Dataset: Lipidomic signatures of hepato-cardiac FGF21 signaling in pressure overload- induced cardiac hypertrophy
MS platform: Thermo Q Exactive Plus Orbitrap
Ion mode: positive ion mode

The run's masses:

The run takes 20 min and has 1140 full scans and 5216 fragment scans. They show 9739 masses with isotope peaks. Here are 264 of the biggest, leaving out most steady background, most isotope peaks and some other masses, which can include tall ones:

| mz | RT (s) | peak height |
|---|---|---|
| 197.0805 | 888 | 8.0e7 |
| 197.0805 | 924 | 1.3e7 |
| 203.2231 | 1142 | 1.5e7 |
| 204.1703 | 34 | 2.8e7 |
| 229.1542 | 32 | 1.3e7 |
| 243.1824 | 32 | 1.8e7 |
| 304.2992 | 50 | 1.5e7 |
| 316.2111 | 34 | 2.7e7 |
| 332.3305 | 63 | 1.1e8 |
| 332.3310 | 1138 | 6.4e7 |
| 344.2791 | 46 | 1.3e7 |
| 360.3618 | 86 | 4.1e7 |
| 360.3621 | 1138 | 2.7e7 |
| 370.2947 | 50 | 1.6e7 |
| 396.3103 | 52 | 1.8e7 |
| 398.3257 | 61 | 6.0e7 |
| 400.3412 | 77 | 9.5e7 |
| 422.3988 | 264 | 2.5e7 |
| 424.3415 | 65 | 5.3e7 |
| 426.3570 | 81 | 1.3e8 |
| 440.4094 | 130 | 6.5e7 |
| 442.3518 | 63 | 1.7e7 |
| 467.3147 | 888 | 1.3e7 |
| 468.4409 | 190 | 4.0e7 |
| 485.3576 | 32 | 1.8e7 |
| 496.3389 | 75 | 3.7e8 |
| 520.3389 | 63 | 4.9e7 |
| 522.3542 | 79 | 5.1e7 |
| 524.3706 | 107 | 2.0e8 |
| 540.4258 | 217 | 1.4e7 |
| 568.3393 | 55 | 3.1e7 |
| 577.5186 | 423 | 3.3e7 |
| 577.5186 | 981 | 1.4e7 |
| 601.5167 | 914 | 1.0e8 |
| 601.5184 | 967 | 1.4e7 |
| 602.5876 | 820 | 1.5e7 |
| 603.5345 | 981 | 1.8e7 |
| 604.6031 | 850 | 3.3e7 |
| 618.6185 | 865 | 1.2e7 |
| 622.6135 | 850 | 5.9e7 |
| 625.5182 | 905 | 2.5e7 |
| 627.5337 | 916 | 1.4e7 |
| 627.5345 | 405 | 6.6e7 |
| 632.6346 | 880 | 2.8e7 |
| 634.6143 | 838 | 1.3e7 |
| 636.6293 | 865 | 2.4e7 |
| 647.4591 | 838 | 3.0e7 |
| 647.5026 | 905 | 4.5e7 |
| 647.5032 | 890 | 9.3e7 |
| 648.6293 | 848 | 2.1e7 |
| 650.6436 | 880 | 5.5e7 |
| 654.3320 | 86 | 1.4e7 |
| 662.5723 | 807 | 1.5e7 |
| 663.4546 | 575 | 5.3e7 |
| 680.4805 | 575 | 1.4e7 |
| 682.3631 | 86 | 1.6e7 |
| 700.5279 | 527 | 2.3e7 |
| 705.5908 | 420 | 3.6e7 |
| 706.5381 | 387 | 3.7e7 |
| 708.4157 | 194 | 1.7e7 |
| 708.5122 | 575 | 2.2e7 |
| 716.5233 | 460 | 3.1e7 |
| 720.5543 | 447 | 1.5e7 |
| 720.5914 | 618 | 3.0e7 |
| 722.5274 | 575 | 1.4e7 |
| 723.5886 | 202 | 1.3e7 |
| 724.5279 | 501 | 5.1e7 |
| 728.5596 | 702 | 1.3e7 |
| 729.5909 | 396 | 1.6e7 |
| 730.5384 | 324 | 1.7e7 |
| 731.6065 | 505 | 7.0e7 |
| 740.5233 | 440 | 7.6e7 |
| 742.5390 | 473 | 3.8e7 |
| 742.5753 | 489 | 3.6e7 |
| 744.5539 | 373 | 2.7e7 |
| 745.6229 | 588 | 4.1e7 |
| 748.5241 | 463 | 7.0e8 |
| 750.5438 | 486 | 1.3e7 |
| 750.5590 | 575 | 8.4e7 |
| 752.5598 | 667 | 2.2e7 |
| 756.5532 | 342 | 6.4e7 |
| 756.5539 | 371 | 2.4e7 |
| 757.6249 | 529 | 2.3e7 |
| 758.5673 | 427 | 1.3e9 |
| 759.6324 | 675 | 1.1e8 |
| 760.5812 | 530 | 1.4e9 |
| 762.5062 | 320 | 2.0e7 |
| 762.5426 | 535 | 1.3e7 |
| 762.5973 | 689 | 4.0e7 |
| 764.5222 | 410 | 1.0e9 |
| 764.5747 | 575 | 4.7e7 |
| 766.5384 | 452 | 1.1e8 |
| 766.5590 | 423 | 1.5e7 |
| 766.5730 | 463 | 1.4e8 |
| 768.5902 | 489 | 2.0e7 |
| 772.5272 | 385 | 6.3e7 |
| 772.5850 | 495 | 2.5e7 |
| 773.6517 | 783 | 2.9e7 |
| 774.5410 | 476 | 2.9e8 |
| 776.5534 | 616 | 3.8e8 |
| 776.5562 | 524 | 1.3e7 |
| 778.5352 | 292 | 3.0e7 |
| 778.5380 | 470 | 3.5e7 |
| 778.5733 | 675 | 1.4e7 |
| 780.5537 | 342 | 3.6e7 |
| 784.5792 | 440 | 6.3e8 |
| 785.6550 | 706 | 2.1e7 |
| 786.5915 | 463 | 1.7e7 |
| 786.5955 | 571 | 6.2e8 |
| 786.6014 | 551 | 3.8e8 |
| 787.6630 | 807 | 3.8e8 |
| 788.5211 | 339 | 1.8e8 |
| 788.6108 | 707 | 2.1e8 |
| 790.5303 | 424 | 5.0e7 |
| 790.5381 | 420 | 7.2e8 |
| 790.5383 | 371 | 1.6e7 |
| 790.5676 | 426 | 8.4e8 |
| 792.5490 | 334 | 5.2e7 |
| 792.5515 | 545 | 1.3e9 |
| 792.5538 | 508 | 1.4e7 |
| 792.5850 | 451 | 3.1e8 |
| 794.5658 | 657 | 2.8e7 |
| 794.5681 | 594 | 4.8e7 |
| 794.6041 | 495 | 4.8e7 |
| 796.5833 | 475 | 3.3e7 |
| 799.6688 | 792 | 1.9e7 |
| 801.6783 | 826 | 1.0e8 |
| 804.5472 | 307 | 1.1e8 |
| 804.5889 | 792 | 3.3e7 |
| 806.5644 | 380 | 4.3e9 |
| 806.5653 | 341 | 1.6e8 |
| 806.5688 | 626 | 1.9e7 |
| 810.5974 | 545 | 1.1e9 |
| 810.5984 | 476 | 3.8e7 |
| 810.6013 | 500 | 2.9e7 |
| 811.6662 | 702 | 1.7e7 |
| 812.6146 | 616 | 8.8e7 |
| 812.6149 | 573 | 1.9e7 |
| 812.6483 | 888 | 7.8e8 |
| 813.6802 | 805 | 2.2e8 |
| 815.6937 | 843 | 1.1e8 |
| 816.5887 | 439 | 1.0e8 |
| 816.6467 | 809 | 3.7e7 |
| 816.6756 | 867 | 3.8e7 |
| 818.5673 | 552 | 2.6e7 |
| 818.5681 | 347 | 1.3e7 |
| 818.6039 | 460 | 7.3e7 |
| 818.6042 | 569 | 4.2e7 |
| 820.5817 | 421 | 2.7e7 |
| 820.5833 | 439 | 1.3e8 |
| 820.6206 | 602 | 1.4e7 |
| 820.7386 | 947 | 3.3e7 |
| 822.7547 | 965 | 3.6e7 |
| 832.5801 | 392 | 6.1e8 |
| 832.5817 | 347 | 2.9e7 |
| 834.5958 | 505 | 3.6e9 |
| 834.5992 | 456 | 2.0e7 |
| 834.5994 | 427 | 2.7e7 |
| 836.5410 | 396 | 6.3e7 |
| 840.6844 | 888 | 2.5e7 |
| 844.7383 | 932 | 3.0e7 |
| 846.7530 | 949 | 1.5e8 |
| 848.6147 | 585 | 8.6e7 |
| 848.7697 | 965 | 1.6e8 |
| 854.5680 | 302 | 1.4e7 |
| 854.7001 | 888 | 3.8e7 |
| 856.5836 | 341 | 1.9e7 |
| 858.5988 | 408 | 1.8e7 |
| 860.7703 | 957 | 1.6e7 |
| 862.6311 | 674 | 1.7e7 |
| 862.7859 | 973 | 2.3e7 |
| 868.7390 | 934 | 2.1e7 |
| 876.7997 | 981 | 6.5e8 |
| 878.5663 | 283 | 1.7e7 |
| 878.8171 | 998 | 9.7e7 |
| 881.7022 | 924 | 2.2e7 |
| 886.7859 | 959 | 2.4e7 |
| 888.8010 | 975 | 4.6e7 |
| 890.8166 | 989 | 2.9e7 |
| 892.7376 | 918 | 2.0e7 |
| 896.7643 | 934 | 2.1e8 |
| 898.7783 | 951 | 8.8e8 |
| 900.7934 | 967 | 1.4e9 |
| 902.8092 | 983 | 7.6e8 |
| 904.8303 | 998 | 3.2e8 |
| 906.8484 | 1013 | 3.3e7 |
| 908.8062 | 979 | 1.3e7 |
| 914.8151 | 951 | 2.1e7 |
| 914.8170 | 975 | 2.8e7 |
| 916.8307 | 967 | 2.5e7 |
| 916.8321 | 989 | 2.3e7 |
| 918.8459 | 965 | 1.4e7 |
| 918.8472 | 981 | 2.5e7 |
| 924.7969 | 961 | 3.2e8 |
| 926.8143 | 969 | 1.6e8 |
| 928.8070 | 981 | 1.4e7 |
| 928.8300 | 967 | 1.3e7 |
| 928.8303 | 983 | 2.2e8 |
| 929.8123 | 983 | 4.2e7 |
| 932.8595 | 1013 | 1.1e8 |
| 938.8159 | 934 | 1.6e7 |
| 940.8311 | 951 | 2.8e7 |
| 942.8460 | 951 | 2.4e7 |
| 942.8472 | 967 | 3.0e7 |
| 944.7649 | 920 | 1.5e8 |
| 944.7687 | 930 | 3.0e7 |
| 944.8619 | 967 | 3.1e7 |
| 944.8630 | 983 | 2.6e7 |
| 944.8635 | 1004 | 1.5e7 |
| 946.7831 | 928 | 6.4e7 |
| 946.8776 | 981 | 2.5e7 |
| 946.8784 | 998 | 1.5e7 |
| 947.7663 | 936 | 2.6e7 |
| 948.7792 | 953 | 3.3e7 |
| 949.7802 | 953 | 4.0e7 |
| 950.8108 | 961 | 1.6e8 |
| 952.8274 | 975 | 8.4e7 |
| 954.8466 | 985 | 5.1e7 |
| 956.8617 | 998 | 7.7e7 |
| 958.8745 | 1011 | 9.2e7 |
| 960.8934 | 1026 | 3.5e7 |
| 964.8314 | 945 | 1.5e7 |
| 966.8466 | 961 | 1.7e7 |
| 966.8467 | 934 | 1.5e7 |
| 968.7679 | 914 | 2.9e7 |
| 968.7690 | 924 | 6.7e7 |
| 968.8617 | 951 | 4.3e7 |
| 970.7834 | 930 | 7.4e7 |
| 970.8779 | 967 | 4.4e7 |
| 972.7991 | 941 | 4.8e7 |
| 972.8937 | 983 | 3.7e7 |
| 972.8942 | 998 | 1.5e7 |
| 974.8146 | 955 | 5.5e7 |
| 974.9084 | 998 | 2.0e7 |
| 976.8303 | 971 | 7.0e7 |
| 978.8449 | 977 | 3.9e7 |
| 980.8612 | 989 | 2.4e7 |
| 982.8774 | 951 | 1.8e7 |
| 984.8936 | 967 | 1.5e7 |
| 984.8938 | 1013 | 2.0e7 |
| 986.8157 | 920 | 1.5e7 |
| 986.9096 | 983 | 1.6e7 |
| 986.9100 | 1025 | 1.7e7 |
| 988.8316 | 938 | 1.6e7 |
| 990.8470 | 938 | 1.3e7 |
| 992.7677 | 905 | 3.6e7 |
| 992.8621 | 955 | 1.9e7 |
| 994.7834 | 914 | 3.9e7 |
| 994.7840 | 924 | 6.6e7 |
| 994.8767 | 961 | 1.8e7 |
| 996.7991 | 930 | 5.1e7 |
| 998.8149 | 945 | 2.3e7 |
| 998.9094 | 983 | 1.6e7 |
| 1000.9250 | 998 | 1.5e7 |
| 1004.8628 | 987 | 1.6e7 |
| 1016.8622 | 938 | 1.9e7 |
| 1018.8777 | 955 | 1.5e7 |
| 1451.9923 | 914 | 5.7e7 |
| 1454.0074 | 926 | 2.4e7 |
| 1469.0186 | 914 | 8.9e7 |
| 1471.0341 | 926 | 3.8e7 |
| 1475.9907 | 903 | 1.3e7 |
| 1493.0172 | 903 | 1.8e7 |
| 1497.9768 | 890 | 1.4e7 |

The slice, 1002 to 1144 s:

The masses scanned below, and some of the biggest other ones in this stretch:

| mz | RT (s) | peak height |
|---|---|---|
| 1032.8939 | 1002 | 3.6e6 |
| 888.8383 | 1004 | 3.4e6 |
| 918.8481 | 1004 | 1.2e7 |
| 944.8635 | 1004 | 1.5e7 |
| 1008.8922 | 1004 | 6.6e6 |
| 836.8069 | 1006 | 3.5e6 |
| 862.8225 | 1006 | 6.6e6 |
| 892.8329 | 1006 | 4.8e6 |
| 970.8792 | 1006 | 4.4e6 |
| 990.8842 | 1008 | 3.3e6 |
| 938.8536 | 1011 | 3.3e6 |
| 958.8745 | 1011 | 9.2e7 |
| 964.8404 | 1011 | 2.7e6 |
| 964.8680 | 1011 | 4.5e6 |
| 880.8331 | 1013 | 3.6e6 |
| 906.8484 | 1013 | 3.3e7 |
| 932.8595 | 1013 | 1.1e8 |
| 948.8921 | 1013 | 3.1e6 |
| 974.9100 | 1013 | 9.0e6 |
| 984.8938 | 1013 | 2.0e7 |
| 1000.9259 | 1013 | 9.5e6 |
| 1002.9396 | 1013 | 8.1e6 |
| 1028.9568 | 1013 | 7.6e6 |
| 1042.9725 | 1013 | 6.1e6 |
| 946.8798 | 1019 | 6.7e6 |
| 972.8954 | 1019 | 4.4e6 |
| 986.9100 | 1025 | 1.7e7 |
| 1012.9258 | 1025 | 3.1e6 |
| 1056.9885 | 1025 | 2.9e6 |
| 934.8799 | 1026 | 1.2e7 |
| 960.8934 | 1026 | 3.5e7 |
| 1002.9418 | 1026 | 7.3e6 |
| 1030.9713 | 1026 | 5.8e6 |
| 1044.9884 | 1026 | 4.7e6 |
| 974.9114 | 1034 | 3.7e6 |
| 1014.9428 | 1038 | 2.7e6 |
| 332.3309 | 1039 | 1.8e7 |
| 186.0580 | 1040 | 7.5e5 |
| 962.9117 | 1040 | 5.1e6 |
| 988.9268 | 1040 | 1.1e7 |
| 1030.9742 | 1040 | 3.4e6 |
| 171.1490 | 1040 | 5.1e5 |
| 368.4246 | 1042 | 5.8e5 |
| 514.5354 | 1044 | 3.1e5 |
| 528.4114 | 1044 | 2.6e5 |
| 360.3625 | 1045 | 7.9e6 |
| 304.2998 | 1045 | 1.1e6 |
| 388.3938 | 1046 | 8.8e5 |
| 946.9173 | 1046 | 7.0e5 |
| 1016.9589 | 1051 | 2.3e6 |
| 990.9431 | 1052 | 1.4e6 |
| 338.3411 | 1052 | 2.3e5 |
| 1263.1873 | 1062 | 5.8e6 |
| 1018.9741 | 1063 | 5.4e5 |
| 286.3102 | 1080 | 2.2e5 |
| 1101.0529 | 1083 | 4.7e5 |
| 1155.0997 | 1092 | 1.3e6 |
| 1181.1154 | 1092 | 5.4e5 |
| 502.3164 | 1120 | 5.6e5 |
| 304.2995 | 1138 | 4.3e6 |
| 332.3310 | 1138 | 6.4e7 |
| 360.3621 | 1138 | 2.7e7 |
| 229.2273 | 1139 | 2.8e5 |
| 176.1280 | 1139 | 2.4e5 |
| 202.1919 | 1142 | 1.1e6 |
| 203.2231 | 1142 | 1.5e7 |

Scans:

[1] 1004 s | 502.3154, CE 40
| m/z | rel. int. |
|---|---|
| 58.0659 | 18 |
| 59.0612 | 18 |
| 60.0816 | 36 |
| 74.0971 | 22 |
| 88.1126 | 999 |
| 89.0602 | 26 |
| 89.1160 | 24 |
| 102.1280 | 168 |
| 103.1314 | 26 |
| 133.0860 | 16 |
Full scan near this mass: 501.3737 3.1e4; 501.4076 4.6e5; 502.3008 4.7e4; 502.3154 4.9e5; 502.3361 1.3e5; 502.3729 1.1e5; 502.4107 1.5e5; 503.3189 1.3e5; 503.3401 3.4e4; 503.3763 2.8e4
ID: Tentative composition C29H44NO6+. This spectrum alone may not be enough to confirm it. Confidence 0.81.

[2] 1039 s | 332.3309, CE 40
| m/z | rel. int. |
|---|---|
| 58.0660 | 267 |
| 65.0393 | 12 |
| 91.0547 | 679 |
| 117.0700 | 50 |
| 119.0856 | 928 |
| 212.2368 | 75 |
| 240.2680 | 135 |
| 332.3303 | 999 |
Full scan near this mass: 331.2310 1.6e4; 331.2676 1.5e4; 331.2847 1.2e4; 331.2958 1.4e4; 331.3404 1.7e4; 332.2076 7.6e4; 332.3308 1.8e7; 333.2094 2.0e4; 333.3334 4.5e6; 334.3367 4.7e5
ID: Tentative composition C23H42N+. Confidence 0.79.
Fragment ions:
- 58.0660 C3H8N+
- 91.0547 C7H7+
- 117.0700 C9H9+
- 119.0856 C9H11+
- 212.2368 C14H30N+ (loss of C9H12)
- 240.2680 C16H34N+ (loss of C7H8)
- 332.3303 C23H42N+ precursor
Possible structures for C23H42N [M]+ (probability):
- dodecyl-[(4-ethylphenyl)methyl]-dimethylazanium, CCCCCCCCCCCC[N+](C)(C)Cc1ccc(CC)cc1 0.27
- Benzyl-dimethyl-tetradecylammonium, CCCCCCCCCCCCCC[N+](C)(C)Cc1ccccc1 0.08
- dodecyl-dimethyl-(1-phenylpropan-2-yl)azanium, CCCCCCCCCCCC[N+](C)(C)C(C)Cc1ccccc1 0.06
- none of these 0.59

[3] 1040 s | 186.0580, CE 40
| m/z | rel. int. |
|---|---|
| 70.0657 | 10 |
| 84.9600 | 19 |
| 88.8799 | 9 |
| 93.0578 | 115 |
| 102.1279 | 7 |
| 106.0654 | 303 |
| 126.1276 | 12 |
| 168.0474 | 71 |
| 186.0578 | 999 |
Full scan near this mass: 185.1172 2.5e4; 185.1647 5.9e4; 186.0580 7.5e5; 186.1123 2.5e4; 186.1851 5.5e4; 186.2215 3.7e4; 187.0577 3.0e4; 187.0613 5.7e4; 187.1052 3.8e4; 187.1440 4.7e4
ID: Tentative composition C8H12NO2S+. Confidence 0.62.
Fragment ions:
- 93.0578 C6H7N+•
- 106.0654 C7H8N+ (loss of CH4O2S)
- 168.0474 C8H10NOS+ (loss of H2O)
- 186.0578 C8H12NO2S+ precursor

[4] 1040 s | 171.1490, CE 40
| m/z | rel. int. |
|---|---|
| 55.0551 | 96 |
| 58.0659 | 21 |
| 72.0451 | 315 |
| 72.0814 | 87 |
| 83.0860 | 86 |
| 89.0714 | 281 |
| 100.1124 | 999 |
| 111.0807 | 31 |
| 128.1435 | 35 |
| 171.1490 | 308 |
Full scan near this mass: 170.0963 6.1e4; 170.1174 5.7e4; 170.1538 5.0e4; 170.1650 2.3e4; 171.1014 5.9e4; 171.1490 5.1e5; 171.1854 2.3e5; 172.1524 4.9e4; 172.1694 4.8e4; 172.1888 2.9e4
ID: Ion C9H19N2O+, likely [M+H]+ of C9H18N2O; structure open. Confidence 0.90.
Fragment ions:
- 55.0551 C4H7+ (loss of C5H12N2O)
- 72.0451 C3H6NO+ (loss of C6H13N)
- 72.0814 C4H10N+ (loss of C5H9NO)
- 83.0860 C6H11+ (loss of C3H8N2O)
- 89.0714 C3H9N2O+ (loss of C6H10)
- 100.1124 C6H14N+ (loss of C3H5NO)
- 171.1490 C9H19N2O+ precursor

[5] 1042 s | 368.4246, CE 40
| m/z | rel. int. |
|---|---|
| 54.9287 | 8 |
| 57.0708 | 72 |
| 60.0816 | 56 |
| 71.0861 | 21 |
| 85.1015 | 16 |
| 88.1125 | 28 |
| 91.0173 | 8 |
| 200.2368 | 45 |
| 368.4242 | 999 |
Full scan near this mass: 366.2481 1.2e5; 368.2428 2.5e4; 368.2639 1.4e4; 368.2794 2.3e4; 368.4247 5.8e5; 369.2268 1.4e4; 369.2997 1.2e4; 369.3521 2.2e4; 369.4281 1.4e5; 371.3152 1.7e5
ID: Ion formula C25H54N+; adduct and structure open. Confidence 0.96. Class: Organonitrogen compounds.
Fragment ions:
- 57.0708 C4H9+
- 60.0816 C3H10N+
- 71.0861 C5H11+
- 85.1015 C6H13+
- 88.1125 C5H14N+
- 200.2368 C13H30N+ (loss of C12H24)
- 368.4242 C25H54N+ precursor

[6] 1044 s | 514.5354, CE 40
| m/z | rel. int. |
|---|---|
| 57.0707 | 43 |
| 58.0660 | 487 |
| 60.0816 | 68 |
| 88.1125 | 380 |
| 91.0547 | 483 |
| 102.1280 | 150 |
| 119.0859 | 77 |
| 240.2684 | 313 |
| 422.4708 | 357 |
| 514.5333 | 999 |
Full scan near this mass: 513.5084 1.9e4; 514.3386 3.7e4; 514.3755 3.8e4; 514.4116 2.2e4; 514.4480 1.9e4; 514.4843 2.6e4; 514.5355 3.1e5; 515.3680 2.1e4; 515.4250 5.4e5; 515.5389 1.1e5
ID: Ion C36H68N+, likely [M]+ of C36H68N; structure open. Confidence 0.95. Class: Benzene and substituted derivatives.
Fragment ions:
- 57.0707 C4H9+
- 58.0660 C3H8N+
- 60.0816 C3H10N+
- 88.1125 C5H14N+
- 91.0547 C7H7+
- 102.1280 C6H16N+
- 119.0859 C9H11+
- 240.2684 C16H34N+
- 422.4708 C29H60N+ (loss of C7H8)
- 514.5333 C36H68N+ precursor

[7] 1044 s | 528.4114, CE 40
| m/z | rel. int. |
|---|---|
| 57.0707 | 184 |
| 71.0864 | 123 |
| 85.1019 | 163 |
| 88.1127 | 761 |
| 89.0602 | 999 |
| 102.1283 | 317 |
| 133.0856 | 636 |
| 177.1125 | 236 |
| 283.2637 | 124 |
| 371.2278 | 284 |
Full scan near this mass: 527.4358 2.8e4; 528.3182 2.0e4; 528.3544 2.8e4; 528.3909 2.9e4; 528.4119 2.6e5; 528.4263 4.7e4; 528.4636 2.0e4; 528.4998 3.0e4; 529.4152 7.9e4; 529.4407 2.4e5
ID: Ion formula C26H58NO9+; adduct and structure open. Confidence 0.92. Class: Organooxygen compounds.
Fragment ions:
- 57.0707 C4H9+
- 71.0864 C5H11+
- 85.1019 C6H13+
- 89.0602 C4H9O2+
- 133.0856 C6H13O3+
- 177.1125 C8H17O4+
- 283.2637 C18H35O2+
- 371.2278 C16H35O9+ (loss of C10H23N)

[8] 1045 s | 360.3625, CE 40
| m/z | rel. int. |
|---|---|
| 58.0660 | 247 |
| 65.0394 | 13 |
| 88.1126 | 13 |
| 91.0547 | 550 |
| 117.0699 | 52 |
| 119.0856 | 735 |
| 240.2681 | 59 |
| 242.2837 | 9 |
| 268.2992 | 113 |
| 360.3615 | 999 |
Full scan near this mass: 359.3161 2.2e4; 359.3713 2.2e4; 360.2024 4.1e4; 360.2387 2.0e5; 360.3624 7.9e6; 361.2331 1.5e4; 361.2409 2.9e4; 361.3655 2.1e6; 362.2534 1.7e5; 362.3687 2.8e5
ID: Ion C25H46N+, likely [M]+ of C25H46N; structure open. Confidence 0.97. Class: Benzene and substituted derivatives.
Fragment ions:
- 58.0660 C3H8N+
- 91.0547 C7H7+
- 117.0699 C9H9+
- 119.0856 C9H11+
- 240.2681 C16H34N+ (loss of C9H12)
- 268.2992 C18H38N+ (loss of C7H8)
- 360.3615 C25H46N+ precursor
Possible structures for C25H46N [M]+ (probability):
- (4-ethylphenyl)methyl-dimethyl-tetradecylazanium, CCCCCCCCCCCCCC[N+](C)(C)Cc1ccc(CC)cc1 0.49
- Cetalkonium, CCCCCCCCCCCCCCCC[N+](C)(C)Cc1ccccc1 0.13
- none of these 0.38

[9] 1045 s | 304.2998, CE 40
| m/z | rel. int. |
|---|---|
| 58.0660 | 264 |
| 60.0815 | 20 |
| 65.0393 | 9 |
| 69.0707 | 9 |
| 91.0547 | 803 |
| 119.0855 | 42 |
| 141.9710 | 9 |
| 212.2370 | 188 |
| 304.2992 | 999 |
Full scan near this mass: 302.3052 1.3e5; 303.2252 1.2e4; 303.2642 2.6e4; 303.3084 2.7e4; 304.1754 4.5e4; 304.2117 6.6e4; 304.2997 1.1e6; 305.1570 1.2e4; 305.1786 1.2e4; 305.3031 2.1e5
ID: [M]+ of C21H38N: Benzododecinium, CCCCCCCCCCCC[N+](C)(C)Cc1ccccc1, or an isomer much like it. Confidence 0.97. Class: Benzene and substituted derivatives.
Fragment ions:
- 58.0660 C3H8N+
- 91.0547 C7H7+
- 119.0855 C9H11+ (loss of C12H27N)
- 212.2370 C14H30N+ (loss of C7H8)
- 304.2992 C21H38N+ precursor

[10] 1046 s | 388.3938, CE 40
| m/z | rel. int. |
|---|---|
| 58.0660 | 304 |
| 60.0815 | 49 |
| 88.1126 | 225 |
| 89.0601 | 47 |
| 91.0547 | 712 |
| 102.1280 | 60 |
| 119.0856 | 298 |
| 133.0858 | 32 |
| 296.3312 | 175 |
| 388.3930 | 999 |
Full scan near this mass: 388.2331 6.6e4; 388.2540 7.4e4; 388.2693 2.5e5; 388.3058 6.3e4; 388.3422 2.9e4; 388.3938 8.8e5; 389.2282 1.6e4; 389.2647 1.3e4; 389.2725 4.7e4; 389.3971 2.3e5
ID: Ion formula C27H50N+; adduct and structure open. Confidence 1.00.
Fragment ions:
- 58.0660 C3H8N+
- 60.0815 C3H10N+
- 88.1126 C5H14N+
- 91.0547 C7H7+
- 102.1280 C6H16N+
- 119.0856 C9H11+
- 296.3312 C20H42N+ (loss of C7H8)
- 388.3930 C27H50N+ precursor

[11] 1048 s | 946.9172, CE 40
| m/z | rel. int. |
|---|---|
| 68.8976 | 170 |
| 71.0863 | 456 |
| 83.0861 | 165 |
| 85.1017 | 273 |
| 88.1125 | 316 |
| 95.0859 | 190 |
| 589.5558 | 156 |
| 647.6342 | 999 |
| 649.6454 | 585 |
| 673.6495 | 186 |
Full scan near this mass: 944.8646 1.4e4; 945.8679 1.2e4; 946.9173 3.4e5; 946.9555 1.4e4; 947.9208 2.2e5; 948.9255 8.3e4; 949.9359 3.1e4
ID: Tentative composition C61H120NO5+. Confidence 0.77.
Fragment ions:
- 71.0863 C5H11+
- 83.0861 C6H11+
- 85.1017 C6H13+
- 95.0859 C7H11+
- 589.5558 C39H73O3+
- 647.6342 C43H83O3+
- 673.6495 C45H85O3+

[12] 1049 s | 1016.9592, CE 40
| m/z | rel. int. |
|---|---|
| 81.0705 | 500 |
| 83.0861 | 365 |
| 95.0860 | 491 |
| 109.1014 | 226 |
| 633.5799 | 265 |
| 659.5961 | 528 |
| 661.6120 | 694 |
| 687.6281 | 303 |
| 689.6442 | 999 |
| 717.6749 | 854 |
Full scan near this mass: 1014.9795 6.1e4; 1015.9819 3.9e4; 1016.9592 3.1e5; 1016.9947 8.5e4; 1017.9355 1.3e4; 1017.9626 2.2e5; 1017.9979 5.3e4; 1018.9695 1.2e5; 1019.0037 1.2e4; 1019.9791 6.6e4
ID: Ion formula C65H126NO6+; adduct and structure open. Confidence 0.99. Class: Glycerolipids.
Fragment ions:
- 81.0705 C6H9+
- 83.0861 C6H11+
- 95.0860 C7H11+
- 109.1014 C8H13+
- 633.5799 C41H77O4+
- 659.5961 C43H79O4+
- 661.6120 C43H81O4+
- 687.6281 C45H83O4+
- 689.6442 C45H85O4+
- 717.6749 C47H89O4+

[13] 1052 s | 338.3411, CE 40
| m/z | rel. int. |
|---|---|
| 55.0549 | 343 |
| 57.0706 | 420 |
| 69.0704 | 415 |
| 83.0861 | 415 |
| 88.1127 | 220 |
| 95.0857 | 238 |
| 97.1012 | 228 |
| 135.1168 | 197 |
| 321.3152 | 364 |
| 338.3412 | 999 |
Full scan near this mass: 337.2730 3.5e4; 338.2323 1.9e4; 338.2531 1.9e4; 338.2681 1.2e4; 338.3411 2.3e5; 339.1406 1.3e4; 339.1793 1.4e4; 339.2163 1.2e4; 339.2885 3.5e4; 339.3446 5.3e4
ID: Ion formula C22H44NO+; adduct and structure open. Confidence 1.00.
Fragment ions:
- 55.0549 C4H7+
- 57.0706 C4H9+
- 69.0704 C5H9+
- 83.0861 C6H11+
- 88.1127 C5H14N+
- 95.0857 C7H11+
- 97.1012 C7H13+
- 135.1168 C10H15+
- 321.3152 C22H41O+ (loss of NH3)
- 338.3412 C22H44NO+ precursor

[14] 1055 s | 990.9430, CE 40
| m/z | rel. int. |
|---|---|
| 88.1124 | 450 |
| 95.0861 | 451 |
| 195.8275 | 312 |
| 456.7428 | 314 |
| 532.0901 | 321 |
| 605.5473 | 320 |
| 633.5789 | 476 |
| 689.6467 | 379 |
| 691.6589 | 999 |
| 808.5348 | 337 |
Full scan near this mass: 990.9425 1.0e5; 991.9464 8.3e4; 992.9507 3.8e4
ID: Ion formula C63H124NO6+; adduct and structure open. Confidence 1.00. Class: Glycerolipids.
Fragment ions:
- 95.0861 C7H11+
- 689.6467 C45H85O4+
- 691.6589 C45H87O4+

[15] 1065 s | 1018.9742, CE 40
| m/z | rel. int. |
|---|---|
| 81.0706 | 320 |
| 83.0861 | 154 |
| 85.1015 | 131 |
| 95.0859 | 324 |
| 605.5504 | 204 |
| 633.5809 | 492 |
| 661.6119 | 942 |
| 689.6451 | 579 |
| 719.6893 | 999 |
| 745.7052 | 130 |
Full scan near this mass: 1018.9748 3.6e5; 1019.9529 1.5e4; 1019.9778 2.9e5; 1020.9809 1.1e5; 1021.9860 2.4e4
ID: triacylglycerol; TG 62:1; C65H124O6; [M+NH4]+.
Fragment ions:
- 81.0706 C6H9+
- 83.0861 C6H11+
- 85.1015 C6H13+
- 95.0859 C7H11+
- 605.5504 C39H73O4+
- 633.5809 C41H77O4+
- 661.6119 C43H81O4+
- 689.6451 C45H85O4+
- 719.6893 C47H91O4+
- 745.7052 C49H93O4+

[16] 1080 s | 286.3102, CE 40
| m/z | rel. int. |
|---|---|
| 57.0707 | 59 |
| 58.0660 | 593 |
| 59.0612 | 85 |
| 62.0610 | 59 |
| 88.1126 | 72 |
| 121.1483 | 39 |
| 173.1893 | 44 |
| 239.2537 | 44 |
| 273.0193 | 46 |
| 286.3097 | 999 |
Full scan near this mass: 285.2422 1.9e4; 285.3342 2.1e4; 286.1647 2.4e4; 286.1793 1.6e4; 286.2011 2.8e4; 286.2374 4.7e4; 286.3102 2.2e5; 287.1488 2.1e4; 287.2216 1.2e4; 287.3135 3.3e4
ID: Ion formula C18H40NO+; adduct and structure open. Confidence 1.00.
Fragment ions:
- 57.0707 C4H9+
- 58.0660 C3H8N+
- 62.0610 C2H8NO+
- 88.1126 C5H14N+ (loss of C13H26O)
- 286.3097 C18H40NO+ precursor

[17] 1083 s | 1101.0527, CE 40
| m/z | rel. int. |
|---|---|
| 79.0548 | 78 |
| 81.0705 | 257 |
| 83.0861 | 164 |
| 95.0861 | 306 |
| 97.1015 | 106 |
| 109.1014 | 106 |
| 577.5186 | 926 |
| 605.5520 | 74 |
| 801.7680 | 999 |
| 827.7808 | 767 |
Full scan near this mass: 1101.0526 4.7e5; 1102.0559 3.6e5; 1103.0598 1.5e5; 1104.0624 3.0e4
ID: Tentative composition C71H138NO6+.
Fragment ions:
- 79.0548 C6H7+
- 81.0705 C6H9+
- 83.0861 C6H11+
- 95.0861 C7H11+
- 97.1015 C7H13+
- 109.1014 C8H13+
- 801.7680 C53H101O4+

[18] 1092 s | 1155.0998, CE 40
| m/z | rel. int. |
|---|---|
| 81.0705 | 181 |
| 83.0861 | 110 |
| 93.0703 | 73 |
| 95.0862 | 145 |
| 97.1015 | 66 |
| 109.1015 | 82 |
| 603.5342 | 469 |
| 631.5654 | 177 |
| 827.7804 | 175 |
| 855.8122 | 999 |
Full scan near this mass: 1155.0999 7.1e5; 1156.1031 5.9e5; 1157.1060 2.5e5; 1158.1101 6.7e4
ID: Ion formula C75H144NO6+; adduct and structure open. Confidence 0.92. Class: Glycerolipids.
Fragment ions:
- 81.0705 C6H9+
- 83.0861 C6H11+
- 93.0703 C7H9+
- 95.0862 C7H11+
- 97.1015 C7H13+
- 109.1015 C8H13+
- 827.7804 C54H101NO4+•
- 855.8122 C56H105NO4+•

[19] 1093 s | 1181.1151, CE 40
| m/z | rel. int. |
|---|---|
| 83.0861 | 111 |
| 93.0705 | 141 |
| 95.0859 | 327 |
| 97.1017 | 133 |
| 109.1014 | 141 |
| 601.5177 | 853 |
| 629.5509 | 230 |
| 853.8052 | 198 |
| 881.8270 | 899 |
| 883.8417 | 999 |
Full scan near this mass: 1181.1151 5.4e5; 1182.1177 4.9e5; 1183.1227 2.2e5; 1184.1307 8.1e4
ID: Ion formula C77H146NO6+; adduct and structure open. Confidence 0.92.
Fragment ions:
- 83.0861 C6H11+
- 93.0705 C7H9+
- 95.0859 C7H11+
- 97.1017 C7H13+
- 109.1014 C8H13+
- 853.8052 C57H105O4+
- 881.8270 C58H107NO4+•
- 883.8417 C58H109NO4+•

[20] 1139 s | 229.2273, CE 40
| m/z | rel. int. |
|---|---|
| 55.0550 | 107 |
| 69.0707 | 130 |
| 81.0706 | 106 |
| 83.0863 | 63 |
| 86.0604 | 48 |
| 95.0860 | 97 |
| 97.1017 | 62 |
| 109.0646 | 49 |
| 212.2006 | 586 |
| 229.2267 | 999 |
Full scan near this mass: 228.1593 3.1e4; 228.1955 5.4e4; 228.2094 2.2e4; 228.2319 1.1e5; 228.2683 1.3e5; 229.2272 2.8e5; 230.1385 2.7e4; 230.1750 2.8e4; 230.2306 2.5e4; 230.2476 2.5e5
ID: Ion C13H29N2O+, likely [M+H]+ of C13H28N2O; structure open. Confidence 0.78.
Fragment ions:
- 55.0550 C4H7+ (loss of C9H22N2O)
- 69.0707 C5H9+ (loss of C8H20N2O)
- 81.0706 C6H9+
- 83.0863 C6H11+ (loss of C7H18N2O)
- 86.0604 C4H8NO+ (loss of C9H21N)
- 95.0860 C7H11+
- 97.1017 C7H13+ (loss of C6H16N2O)
- 109.0646 C7H9O+
- 212.2006 C13H26NO+ (loss of NH3)
- 229.2267 C13H29N2O+ precursor

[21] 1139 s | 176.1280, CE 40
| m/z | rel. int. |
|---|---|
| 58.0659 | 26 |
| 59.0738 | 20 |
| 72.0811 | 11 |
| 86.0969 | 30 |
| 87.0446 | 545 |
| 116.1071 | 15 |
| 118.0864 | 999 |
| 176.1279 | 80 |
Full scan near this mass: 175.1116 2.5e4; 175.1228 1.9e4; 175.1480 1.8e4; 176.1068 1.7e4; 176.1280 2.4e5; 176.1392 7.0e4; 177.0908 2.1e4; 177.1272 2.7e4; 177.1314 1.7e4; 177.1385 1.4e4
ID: Ion formula C8H18NO3+; adduct and structure open. Confidence 0.96.
Fragment ions:
- 87.0446 C4H7O2+ (loss of C4H11NO)
- 118.0864 C5H12NO2+ (loss of C3H6O)
- 176.1279 C8H18NO3+ precursor
Possible structures for C8H18NO3 [M]+ (probability):
- C[N+](C)(C)CC(=O)OCCCO (in silico) 0.18
- none of these 0.82

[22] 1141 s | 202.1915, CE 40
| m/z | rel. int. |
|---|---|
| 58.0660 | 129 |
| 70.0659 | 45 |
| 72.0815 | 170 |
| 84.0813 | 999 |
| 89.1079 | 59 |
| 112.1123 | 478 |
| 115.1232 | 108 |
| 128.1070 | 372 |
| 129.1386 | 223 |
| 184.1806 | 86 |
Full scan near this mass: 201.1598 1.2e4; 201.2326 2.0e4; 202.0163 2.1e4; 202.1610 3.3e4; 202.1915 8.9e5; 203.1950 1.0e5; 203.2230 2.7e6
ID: Ion formula C10H24N3O+; adduct and structure open. Confidence 1.00.
Fragment ions:
- 58.0660 C3H8N+ (loss of C7H16N2O)
- 70.0659 C4H8N+ (loss of C6H16N2O)
- 72.0815 C4H10N+ (loss of C6H14N2O)
- 84.0813 C5H10N+ (loss of C5H14N2O)
- 89.1079 C4H13N2+ (loss of C6H11NO)
- 112.1123 C7H14N+ (loss of C3H10N2O)
- 115.1232 C6H15N2+ (loss of C4H9NO)
- 128.1070 C7H14NO+ (loss of C3H10N2)
- 129.1386 C7H17N2+ (loss of C3H7NO)
- 184.1806 C10H22N3+ (loss of H2O)

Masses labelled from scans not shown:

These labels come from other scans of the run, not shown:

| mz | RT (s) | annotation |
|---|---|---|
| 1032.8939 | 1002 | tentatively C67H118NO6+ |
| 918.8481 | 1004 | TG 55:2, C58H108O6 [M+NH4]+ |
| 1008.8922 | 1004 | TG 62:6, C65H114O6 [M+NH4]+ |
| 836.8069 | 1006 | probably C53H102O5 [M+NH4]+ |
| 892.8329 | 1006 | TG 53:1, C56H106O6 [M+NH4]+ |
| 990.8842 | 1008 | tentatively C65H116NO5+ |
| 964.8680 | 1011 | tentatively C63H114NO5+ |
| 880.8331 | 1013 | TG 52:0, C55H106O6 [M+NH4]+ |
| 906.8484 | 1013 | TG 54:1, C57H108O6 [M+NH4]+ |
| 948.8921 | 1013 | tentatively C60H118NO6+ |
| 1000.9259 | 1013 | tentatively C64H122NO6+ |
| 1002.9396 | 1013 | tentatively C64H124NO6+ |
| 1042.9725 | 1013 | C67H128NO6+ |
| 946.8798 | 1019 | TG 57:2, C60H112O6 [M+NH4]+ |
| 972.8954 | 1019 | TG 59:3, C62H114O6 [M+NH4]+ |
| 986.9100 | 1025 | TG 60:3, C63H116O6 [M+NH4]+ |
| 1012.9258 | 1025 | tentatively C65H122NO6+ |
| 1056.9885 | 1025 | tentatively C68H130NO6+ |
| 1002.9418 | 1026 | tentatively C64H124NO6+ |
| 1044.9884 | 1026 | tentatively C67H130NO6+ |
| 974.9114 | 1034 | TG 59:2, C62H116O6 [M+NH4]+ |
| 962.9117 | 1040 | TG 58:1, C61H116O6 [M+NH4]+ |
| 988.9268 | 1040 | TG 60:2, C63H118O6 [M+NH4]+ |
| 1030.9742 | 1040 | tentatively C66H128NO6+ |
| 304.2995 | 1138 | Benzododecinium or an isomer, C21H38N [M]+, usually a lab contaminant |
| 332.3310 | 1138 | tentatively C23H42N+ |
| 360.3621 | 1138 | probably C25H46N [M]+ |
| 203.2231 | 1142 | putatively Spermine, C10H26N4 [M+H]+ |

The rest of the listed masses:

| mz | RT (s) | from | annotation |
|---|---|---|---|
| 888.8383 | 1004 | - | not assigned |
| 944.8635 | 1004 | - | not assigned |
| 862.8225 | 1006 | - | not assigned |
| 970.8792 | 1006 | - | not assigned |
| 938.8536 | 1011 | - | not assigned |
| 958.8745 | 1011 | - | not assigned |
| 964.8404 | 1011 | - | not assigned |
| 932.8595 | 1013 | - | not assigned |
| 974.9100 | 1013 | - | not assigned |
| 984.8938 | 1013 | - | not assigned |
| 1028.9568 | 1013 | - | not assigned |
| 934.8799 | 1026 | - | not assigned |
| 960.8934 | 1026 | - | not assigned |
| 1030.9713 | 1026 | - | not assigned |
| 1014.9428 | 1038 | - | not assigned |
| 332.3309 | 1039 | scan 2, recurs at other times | tentatively C23H42N+ (perhaps background, or a peak's tail) |
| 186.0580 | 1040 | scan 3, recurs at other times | tentatively C8H12NO2S+ (perhaps background, or a peak's tail) |
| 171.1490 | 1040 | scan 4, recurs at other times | probably C9H18N2O [M+H]+ (perhaps background, or a peak's tail) |
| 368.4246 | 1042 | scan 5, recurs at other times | C25H54N+ (perhaps background, or a peak's tail) |
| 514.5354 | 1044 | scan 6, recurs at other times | probably C36H68N [M]+ (perhaps background, or a peak's tail) |
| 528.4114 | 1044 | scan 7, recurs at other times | C26H58NO9+ (perhaps background, or a peak's tail) |
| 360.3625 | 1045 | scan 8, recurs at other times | probably C25H46N [M]+ (perhaps background, or a peak's tail) |
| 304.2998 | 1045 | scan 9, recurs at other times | Benzododecinium or an isomer, C21H38N [M]+, usually a lab contaminant (perhaps background, or a peak's tail) |
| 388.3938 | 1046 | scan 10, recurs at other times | C27H50N+ (perhaps background, or a peak's tail) |
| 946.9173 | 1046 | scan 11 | tentatively C61H120NO5+ |
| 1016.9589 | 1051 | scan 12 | C65H126NO6+ |
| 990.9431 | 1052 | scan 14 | C63H124NO6+ |
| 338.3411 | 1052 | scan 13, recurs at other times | C22H44NO+ (perhaps background, or a peak's tail) |
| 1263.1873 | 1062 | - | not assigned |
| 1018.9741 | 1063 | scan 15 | TG 62:1, C65H124O6 [M+NH4]+ |
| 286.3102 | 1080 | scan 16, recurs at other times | C18H40NO+ (perhaps background, or a peak's tail) |
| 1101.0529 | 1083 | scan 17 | tentatively C71H138NO6+ |
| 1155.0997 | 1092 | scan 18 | C75H144NO6+ |
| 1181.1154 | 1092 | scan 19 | C77H146NO6+ |
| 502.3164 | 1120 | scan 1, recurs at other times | tentatively C29H44NO6+ (perhaps background, or a peak's tail) |
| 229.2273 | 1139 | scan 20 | probably C13H28N2O [M+H]+ |
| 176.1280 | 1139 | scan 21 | C8H18NO3+ |
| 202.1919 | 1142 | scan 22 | C10H24N3O+ |